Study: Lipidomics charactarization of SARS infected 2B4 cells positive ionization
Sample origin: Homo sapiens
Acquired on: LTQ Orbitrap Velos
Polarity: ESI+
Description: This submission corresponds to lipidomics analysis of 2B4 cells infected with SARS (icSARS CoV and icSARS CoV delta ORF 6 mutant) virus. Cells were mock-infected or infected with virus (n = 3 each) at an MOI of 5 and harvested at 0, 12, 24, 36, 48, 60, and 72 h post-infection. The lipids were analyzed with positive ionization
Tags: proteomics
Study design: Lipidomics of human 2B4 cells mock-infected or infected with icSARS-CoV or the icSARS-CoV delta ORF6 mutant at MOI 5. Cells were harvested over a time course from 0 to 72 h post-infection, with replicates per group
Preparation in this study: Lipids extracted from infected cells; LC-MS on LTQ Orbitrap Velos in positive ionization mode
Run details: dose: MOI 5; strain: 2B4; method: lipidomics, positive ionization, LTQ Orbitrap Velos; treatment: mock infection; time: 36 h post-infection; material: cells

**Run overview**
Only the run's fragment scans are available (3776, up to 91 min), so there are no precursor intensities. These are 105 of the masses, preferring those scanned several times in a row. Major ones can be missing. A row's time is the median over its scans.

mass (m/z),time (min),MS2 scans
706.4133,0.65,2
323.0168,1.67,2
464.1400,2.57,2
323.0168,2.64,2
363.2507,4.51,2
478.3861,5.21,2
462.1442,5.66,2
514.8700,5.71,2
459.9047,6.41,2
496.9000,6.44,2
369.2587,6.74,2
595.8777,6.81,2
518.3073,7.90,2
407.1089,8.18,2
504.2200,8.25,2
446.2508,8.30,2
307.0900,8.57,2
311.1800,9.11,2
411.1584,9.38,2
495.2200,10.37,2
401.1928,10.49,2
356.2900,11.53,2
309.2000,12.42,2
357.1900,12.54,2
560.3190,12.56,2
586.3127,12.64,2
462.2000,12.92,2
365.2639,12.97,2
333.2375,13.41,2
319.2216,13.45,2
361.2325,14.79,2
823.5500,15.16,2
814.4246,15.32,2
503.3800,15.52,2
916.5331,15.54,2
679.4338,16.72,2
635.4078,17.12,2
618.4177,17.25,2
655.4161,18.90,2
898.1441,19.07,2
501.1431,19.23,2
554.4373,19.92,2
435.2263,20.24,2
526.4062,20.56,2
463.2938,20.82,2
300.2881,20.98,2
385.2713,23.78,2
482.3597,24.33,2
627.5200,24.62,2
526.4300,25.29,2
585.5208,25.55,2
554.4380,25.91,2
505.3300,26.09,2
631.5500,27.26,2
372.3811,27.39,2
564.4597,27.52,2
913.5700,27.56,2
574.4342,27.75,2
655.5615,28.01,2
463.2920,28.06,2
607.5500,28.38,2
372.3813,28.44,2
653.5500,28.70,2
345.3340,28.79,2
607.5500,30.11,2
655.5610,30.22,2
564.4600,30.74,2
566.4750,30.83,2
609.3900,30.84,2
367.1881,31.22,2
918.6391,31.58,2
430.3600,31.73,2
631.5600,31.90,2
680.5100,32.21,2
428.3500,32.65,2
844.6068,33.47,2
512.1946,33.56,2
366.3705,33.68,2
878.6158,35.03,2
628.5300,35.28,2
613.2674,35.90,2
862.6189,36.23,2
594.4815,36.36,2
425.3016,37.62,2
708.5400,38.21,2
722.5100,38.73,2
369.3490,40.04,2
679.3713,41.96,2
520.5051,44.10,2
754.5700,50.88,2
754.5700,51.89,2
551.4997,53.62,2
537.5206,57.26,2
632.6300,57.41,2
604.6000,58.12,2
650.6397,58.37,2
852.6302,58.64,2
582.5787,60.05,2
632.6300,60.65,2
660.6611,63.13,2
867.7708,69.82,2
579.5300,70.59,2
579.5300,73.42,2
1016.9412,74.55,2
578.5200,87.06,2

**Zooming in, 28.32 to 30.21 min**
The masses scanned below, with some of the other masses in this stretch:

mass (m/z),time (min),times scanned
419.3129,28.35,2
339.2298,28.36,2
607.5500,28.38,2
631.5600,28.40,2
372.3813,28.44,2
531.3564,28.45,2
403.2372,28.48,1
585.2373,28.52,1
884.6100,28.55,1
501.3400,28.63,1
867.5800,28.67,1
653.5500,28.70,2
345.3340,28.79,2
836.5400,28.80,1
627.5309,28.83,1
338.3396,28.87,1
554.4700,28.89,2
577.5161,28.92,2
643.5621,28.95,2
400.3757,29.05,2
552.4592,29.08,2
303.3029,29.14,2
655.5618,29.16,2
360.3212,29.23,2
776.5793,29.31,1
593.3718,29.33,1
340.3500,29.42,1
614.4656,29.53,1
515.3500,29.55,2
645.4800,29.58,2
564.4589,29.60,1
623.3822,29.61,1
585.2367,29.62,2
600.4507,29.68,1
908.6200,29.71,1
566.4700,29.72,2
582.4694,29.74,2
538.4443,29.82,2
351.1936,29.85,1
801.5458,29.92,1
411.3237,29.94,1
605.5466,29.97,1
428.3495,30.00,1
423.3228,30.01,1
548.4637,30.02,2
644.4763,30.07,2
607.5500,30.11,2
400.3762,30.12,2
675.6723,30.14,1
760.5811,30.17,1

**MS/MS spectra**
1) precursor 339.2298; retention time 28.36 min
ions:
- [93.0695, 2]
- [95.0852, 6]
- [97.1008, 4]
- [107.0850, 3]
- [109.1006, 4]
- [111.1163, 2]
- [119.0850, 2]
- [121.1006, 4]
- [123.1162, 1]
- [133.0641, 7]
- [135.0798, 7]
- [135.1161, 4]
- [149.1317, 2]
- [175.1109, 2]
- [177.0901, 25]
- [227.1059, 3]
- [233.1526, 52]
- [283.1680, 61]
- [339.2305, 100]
Ion formula C23H31O2+; adduct and structure open. (p = 0.99).
Peak assignments:
  339.2305: C23H31O2+ (precursor)
  283.1680: C19H23O2+ loss of C4H8
  233.1526: C15H21O2+
  227.1059: C15H15O2+
  177.0901: C11H13O2+
  135.1161: C10H15+
  135.0798: C9H11O+
  133.0641: C9H9O+
  121.1006: C9H13+
  109.1006: C8H13+
  107.0850: C8H11+
  97.1008: C7H13+
  95.0852: C7H11+

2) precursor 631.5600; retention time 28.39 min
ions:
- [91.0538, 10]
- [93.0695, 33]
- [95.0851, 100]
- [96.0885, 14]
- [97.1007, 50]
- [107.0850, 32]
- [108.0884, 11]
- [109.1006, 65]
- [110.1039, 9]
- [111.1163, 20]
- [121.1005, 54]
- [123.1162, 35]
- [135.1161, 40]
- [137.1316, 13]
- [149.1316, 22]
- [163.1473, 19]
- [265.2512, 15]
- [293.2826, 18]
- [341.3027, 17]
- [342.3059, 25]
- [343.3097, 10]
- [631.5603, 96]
Formula only (level 4): ion C41H75O4+; adduct uncertain.
Peak assignments:
  631.5603: C41H75O4+ (precursor)
  341.3027: C21H41O3+
  293.2826: C20H37O+
  265.2512: C18H33O+
  163.1473: C12H19+
  149.1316: C11H17+
  137.1316: C10H17+
  135.1161: C10H15+
  123.1162: C9H15+
  121.1005: C9H13+
  111.1163: C8H15+
  109.1006: C8H13+
  107.0850: C8H11+
  97.1007: C7H13+
  95.0851: C7H11+
  93.0695: C7H9+
  91.0538: C7H7+

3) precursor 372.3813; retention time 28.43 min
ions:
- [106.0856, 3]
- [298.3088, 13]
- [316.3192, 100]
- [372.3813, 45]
Ion formula C23H50NO2+; adduct and structure open. (p = 0.99).
Peak assignments:
  372.3813: C23H50NO2+ (precursor)
  316.3192: C19H42NO2+ loss of C4H8
  298.3088: C19H40NO+ loss of C4H10O

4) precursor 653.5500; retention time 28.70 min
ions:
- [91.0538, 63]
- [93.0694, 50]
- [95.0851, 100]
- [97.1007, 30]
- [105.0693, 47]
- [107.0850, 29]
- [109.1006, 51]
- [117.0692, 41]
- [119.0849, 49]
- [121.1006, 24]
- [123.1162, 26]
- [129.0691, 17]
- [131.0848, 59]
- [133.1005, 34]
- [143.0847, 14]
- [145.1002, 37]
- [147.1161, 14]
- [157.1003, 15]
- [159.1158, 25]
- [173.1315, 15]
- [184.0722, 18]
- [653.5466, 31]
Ion formula C43H73O4+; adduct and structure open. (p = 0.98).
Peak assignments:
  653.5466: C43H73O4+ (precursor)
  173.1315: C13H17+
  159.1158: C12H15+
  157.1003: C12H13+
  147.1161: C11H15+
  145.1002: C11H13+
  143.0847: C11H11+
  133.1005: C10H13+
  131.0848: C10H11+
  129.0691: C10H9+
  123.1162: C9H15+
  121.1006: C9H13+
  119.0849: C9H11+
  117.0692: C9H9+
  109.1006: C8H13+
  107.0850: C8H11+
  105.0693: C8H9+
  97.1007: C7H13+
  95.0851: C7H11+
  93.0694: C7H9+
  91.0538: C7H7+

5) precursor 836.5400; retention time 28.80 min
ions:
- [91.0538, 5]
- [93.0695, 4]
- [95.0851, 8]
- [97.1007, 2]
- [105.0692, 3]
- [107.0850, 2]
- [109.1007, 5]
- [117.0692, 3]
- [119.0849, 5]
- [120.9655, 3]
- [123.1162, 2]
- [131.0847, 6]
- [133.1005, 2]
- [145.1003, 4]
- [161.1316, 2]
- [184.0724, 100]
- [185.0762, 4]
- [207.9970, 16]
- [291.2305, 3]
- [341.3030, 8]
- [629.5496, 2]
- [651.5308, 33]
Fragments are those of a phosphatidylserine. Mass fits PS 40:6, C46H78NO10P, as [M+H]+. Sum composition; the individual chains are not resolved.
Peak assignments:
  341.3030: C21H41O3+
  145.1003: C11H13+
  131.0847: C10H11+
  119.0849: C9H11+
  109.1007: C8H13+
  95.0851: C7H11+
  93.0695: C7H9+
  91.0538: C7H7+

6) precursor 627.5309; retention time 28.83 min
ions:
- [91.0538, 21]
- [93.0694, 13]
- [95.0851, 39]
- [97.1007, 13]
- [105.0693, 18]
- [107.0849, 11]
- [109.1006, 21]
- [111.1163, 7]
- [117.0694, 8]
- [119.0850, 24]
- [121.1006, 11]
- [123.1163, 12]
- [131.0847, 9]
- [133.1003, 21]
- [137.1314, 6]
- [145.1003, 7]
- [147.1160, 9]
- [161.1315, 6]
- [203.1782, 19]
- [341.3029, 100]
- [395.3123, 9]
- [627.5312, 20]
Likely formula C41H72O5 ([M+H-H2O]+, ion C41H71O4+). (p = 0.95).
Peak assignments:
  627.5312: C41H71O4+ (precursor)
  395.3123: C24H43O4+
  341.3029: C21H41O3+
  203.1782: C15H23+
  161.1315: C12H17+
  147.1160: C11H15+
  145.1003: C11H13+
  137.1314: C10H17+
  133.1003: C10H13+
  131.0847: C10H11+
  123.1163: C9H15+
  121.1006: C9H13+
  119.0850: C9H11+
  117.0694: C9H9+
  111.1163: C8H15+
  109.1006: C8H13+
  107.0849: C8H11+
  105.0693: C8H9+
  97.1007: C7H13+
  95.0851: C7H11+
  93.0694: C7H9+
  91.0538: C7H7+

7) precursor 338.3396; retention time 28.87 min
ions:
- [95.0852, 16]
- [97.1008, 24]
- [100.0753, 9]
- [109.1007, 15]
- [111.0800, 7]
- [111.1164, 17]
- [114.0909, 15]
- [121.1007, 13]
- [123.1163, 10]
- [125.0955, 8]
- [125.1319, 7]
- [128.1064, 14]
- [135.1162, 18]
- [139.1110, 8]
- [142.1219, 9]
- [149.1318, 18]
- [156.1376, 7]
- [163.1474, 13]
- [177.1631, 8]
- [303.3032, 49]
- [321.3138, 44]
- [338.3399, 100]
Likely formula C22H43NO ([M+H]+, ion C22H44NO+). (p = 0.97). Likely class: Fatty Acyls.
Peak assignments:
  338.3399: C22H44NO+ (precursor)
  321.3138: C22H41O+ loss of NH3
  303.3032: C22H39+ loss of H2O + NH3
  177.1631: C13H21+
  163.1474: C12H19+
  156.1376: C9H18NO+
  149.1318: C11H17+
  142.1219: C8H16NO+
  139.1110: C9H15O+
  135.1162: C10H15+
  128.1064: C7H14NO+
  125.1319: C9H17+
  125.0955: C8H13O+
  123.1163: C9H15+
  121.1007: C9H13+
  114.0909: C6H12NO+
  111.1164: C8H15+
  111.0800: C7H11O+
  109.1007: C8H13+
  100.0753: C5H10NO+
  97.1008: C7H13+
  95.0852: C7H11+

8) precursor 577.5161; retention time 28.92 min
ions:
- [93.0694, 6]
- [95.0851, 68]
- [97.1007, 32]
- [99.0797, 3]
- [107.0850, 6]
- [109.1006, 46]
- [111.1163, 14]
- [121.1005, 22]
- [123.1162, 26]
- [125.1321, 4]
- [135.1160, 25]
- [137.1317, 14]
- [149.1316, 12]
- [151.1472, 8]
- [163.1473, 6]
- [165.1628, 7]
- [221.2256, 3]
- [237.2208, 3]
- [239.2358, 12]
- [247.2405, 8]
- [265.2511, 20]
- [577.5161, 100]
Ion formula C37H69O4+; adduct and structure open. (p = 1.00). Likely class: Glycerolipids.
Peak assignments:
  577.5161: C37H69O4+ (precursor)
  265.2511: C18H33O+
  247.2405: C18H31+
  239.2358: C16H31O+
  237.2208: C16H29O+
  165.1628: C12H21+
  163.1473: C12H19+
  151.1472: C11H19+
  149.1316: C11H17+
  137.1317: C10H17+
  135.1160: C10H15+
  125.1321: C9H17+
  123.1162: C9H15+
  121.1005: C9H13+
  111.1163: C8H15+
  109.1006: C8H13+
  107.0850: C8H11+
  97.1007: C7H13+
  95.0851: C7H11+
  93.0694: C7H9+

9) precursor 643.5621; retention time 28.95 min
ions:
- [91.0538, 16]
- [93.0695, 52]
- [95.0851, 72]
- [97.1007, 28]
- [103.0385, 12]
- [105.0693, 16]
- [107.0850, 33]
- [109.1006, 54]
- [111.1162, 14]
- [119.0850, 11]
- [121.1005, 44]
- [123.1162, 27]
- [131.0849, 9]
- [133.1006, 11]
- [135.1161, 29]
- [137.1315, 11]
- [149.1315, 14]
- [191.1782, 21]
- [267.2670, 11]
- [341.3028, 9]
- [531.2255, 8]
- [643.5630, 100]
Ion formula probably C42H75O4+.
Peak assignments:
  643.5630: C42H75O4+ (precursor)
  341.3028: C21H41O3+
  267.2670: C18H35O+
  191.1782: C14H23+
  149.1315: C11H17+
  137.1315: C10H17+
  135.1161: C10H15+
  133.1006: C10H13+
  131.0849: C10H11+
  123.1162: C9H15+
  121.1005: C9H13+
  119.0850: C9H11+
  111.1162: C8H15+
  109.1006: C8H13+
  107.0850: C8H11+
  105.0693: C8H9+
  103.0385: C4H7O3+
  97.1007: C7H13+
  95.0851: C7H11+
  93.0695: C7H9+
  91.0538: C7H7+

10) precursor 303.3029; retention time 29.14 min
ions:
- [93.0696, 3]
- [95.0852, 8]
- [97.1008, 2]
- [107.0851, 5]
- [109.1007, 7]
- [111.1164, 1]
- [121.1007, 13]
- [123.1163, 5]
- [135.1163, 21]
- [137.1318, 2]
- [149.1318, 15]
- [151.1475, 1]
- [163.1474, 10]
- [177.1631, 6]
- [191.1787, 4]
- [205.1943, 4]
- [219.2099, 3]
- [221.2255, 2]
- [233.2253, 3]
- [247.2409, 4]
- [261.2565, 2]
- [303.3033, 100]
Ion formula C22H39+; adduct and structure open. (p = 1.00).
Peak assignments:
  303.3033: C22H39+ (precursor)
  261.2565: C19H33+ loss of C3H6
  247.2409: C18H31+ loss of C4H8
  233.2253: C17H29+ loss of C5H10
  221.2255: C16H29+ loss of C6H10
  219.2099: C16H27+ loss of C6H12
  205.1943: C15H25+ loss of C7H14
  191.1787: C14H23+
  177.1631: C13H21+
  163.1474: C12H19+
  151.1475: C11H19+
  149.1318: C11H17+
  137.1318: C10H17+
  135.1163: C10H15+
  123.1163: C9H15+
  121.1007: C9H13+
  111.1164: C8H15+
  109.1007: C8H13+
  107.0851: C8H11+
  97.1008: C7H13+
  95.0852: C7H11+
  93.0696: C7H9+

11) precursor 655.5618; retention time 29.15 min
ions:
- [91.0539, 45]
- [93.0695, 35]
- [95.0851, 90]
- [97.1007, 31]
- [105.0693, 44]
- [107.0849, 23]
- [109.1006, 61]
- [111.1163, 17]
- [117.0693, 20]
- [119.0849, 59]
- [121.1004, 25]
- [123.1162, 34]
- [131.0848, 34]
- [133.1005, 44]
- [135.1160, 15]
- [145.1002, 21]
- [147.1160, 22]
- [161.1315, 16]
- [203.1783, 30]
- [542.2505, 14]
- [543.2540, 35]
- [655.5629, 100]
Likely formula C43H76O5 ([M+H-H2O]+, ion C43H75O4+). (p = 0.97).
Peak assignments:
  655.5629: C43H75O4+ (precursor)
  203.1783: C15H23+
  161.1315: C12H17+
  147.1160: C11H15+
  145.1002: C11H13+
  135.1160: C10H15+
  133.1005: C10H13+
  131.0848: C10H11+
  123.1162: C9H15+
  121.1004: C9H13+
  119.0849: C9H11+
  117.0693: C9H9+
  111.1163: C8H15+
  109.1006: C8H13+
  107.0849: C8H11+
  105.0693: C8H9+
  97.1007: C7H13+
  95.0851: C7H11+
  93.0695: C7H9+
  91.0539: C7H7+

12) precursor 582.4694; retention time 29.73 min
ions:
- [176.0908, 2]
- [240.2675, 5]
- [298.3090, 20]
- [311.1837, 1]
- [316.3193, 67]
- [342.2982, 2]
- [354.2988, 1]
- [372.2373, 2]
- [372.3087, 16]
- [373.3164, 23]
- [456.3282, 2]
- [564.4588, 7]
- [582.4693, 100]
Ion C34H64NO6+; neutral C34H63NO6, RDBE 4; structure open.
Peak assignments:
  582.4693: C34H64NO6+ (precursor)
  564.4588: C34H62NO5+ loss of H2O
  372.3087: C21H42NO4+
  316.3193: C19H42NO2+
  298.3090: C19H40NO+
  240.2675: C16H34N+

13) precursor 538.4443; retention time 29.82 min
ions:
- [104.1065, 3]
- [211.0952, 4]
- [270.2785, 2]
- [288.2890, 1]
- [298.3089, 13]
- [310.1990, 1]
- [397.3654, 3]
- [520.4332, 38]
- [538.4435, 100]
Ion formula probably C32H60NO5+. (p = 0.81).
Peak assignments:
  538.4435: C32H60NO5+ (precursor)
  520.4332: C32H58NO4+ loss of H2O
  397.3654: C25H49O3+
  298.3089: C19H40NO+
  270.2785: C17H36NO+
  211.0952: C11H15O4+
  104.1065: C5H14NO+

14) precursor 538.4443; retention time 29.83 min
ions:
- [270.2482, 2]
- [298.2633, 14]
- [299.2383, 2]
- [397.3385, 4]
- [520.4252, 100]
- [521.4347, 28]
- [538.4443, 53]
Ion formula probably C32H60NO5+. This scan alone may not settle the call. Some main peaks are unassigned, so the spectrum may be mixed.

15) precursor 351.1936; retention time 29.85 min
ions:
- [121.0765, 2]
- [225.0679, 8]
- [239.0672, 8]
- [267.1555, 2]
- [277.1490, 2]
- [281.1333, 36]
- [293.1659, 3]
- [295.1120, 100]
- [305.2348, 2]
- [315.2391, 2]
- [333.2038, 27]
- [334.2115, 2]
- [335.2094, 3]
Ion formula C23H27O3+; adduct and structure open. This scan alone may not settle the call. Some main peaks are unassigned, so the spectrum may be mixed.

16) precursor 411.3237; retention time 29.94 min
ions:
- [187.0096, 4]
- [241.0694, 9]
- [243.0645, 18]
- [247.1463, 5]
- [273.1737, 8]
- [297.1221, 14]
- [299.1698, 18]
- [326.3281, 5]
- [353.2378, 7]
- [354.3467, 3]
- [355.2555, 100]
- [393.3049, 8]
Ion formula C28H43O2+; adduct and structure open. This scan alone may not settle the call. Some main peaks are unassigned, so the spectrum may be mixed.

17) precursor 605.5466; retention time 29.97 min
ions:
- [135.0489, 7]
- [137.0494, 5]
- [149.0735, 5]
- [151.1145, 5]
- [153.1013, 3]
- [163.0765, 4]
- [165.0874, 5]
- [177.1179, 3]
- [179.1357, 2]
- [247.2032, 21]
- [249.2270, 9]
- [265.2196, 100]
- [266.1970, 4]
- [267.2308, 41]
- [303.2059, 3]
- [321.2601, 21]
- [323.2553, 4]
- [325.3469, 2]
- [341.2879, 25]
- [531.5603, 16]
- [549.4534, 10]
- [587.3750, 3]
Ion formula probably C39H73O4+.

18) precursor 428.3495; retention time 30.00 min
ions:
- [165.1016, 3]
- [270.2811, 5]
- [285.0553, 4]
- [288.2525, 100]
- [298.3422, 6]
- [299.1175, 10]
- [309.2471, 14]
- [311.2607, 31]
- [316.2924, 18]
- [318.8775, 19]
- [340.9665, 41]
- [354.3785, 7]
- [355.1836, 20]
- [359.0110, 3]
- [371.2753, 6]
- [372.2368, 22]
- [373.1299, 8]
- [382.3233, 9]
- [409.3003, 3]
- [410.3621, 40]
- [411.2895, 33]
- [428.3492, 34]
Ion formula probably C28H46NO2+. This scan alone may not settle the call. Some main peaks are unassigned, so the spectrum may be mixed.

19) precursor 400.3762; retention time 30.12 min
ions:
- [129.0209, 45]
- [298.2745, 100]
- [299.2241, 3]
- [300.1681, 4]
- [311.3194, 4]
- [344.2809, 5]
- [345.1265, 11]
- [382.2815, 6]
Ion formula probably C24H50NO3+.

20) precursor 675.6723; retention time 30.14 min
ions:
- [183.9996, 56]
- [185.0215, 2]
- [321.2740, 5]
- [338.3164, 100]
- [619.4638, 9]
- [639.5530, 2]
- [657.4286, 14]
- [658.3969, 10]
Ion formula probably C44H87N2O2+. This scan alone may not settle the call. (p = 0.72)

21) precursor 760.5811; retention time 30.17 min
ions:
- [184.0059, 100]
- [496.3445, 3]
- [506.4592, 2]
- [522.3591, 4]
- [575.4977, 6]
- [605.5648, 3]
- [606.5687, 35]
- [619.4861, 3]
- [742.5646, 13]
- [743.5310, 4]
Ion formula C42H83NO8P+; adduct and structure open. (p = 0.97) Likely class: Glycerophospholipids.

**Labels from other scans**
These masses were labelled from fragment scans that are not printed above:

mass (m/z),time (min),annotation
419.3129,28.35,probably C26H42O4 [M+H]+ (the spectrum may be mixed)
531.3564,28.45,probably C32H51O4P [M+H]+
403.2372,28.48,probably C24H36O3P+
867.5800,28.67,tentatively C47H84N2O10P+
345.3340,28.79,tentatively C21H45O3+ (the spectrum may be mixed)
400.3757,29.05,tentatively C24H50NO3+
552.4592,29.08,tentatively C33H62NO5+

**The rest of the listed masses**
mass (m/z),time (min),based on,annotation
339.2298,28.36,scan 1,C23H31O2+
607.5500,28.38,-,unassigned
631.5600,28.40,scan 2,C41H75O4+
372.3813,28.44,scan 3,C23H50NO2+
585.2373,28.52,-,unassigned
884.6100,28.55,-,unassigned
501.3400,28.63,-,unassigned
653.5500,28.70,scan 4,C43H73O4+
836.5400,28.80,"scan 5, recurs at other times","PS 40:6, C46H78NO10P [M+H]+ (perhaps background, or a peak's tail)"
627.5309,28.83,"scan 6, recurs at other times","probably C41H72O5 [M+H-H2O]+ (perhaps background, or a peak's tail)"
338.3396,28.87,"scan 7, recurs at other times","probably C22H43NO [M+H]+ (perhaps background, or a peak's tail)"
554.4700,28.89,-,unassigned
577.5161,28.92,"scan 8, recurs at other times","C37H69O4+ (perhaps background, or a peak's tail)"
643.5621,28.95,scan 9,tentatively C42H75O4+
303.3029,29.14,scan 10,C22H39+
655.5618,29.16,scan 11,probably C43H76O5 [M+H-H2O]+
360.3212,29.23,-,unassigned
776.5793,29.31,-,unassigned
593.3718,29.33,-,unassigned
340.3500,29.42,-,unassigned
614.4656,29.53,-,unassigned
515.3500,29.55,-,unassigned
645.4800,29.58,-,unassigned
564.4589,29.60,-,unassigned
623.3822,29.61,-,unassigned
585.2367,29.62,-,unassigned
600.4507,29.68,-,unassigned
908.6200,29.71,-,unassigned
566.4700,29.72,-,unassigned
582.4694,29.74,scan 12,C34H64NO6+
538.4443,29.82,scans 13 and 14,tentatively C32H60NO5+
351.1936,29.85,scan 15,probably C23H27O3+ (the spectrum may be mixed)
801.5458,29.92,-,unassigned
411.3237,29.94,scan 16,probably C28H43O2+ (the spectrum may be mixed)
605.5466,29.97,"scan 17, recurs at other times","tentatively C39H73O4+ (perhaps background, or a peak's tail)"
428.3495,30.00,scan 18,tentatively C28H46NO2+ (the spectrum may be mixed)
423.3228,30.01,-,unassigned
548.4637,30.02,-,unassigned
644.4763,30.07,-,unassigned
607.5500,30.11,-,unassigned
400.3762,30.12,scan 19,tentatively C24H50NO3+
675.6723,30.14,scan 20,tentatively C44H87N2O2+
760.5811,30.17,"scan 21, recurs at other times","C42H83NO8P+ (perhaps background, or a peak's tail)"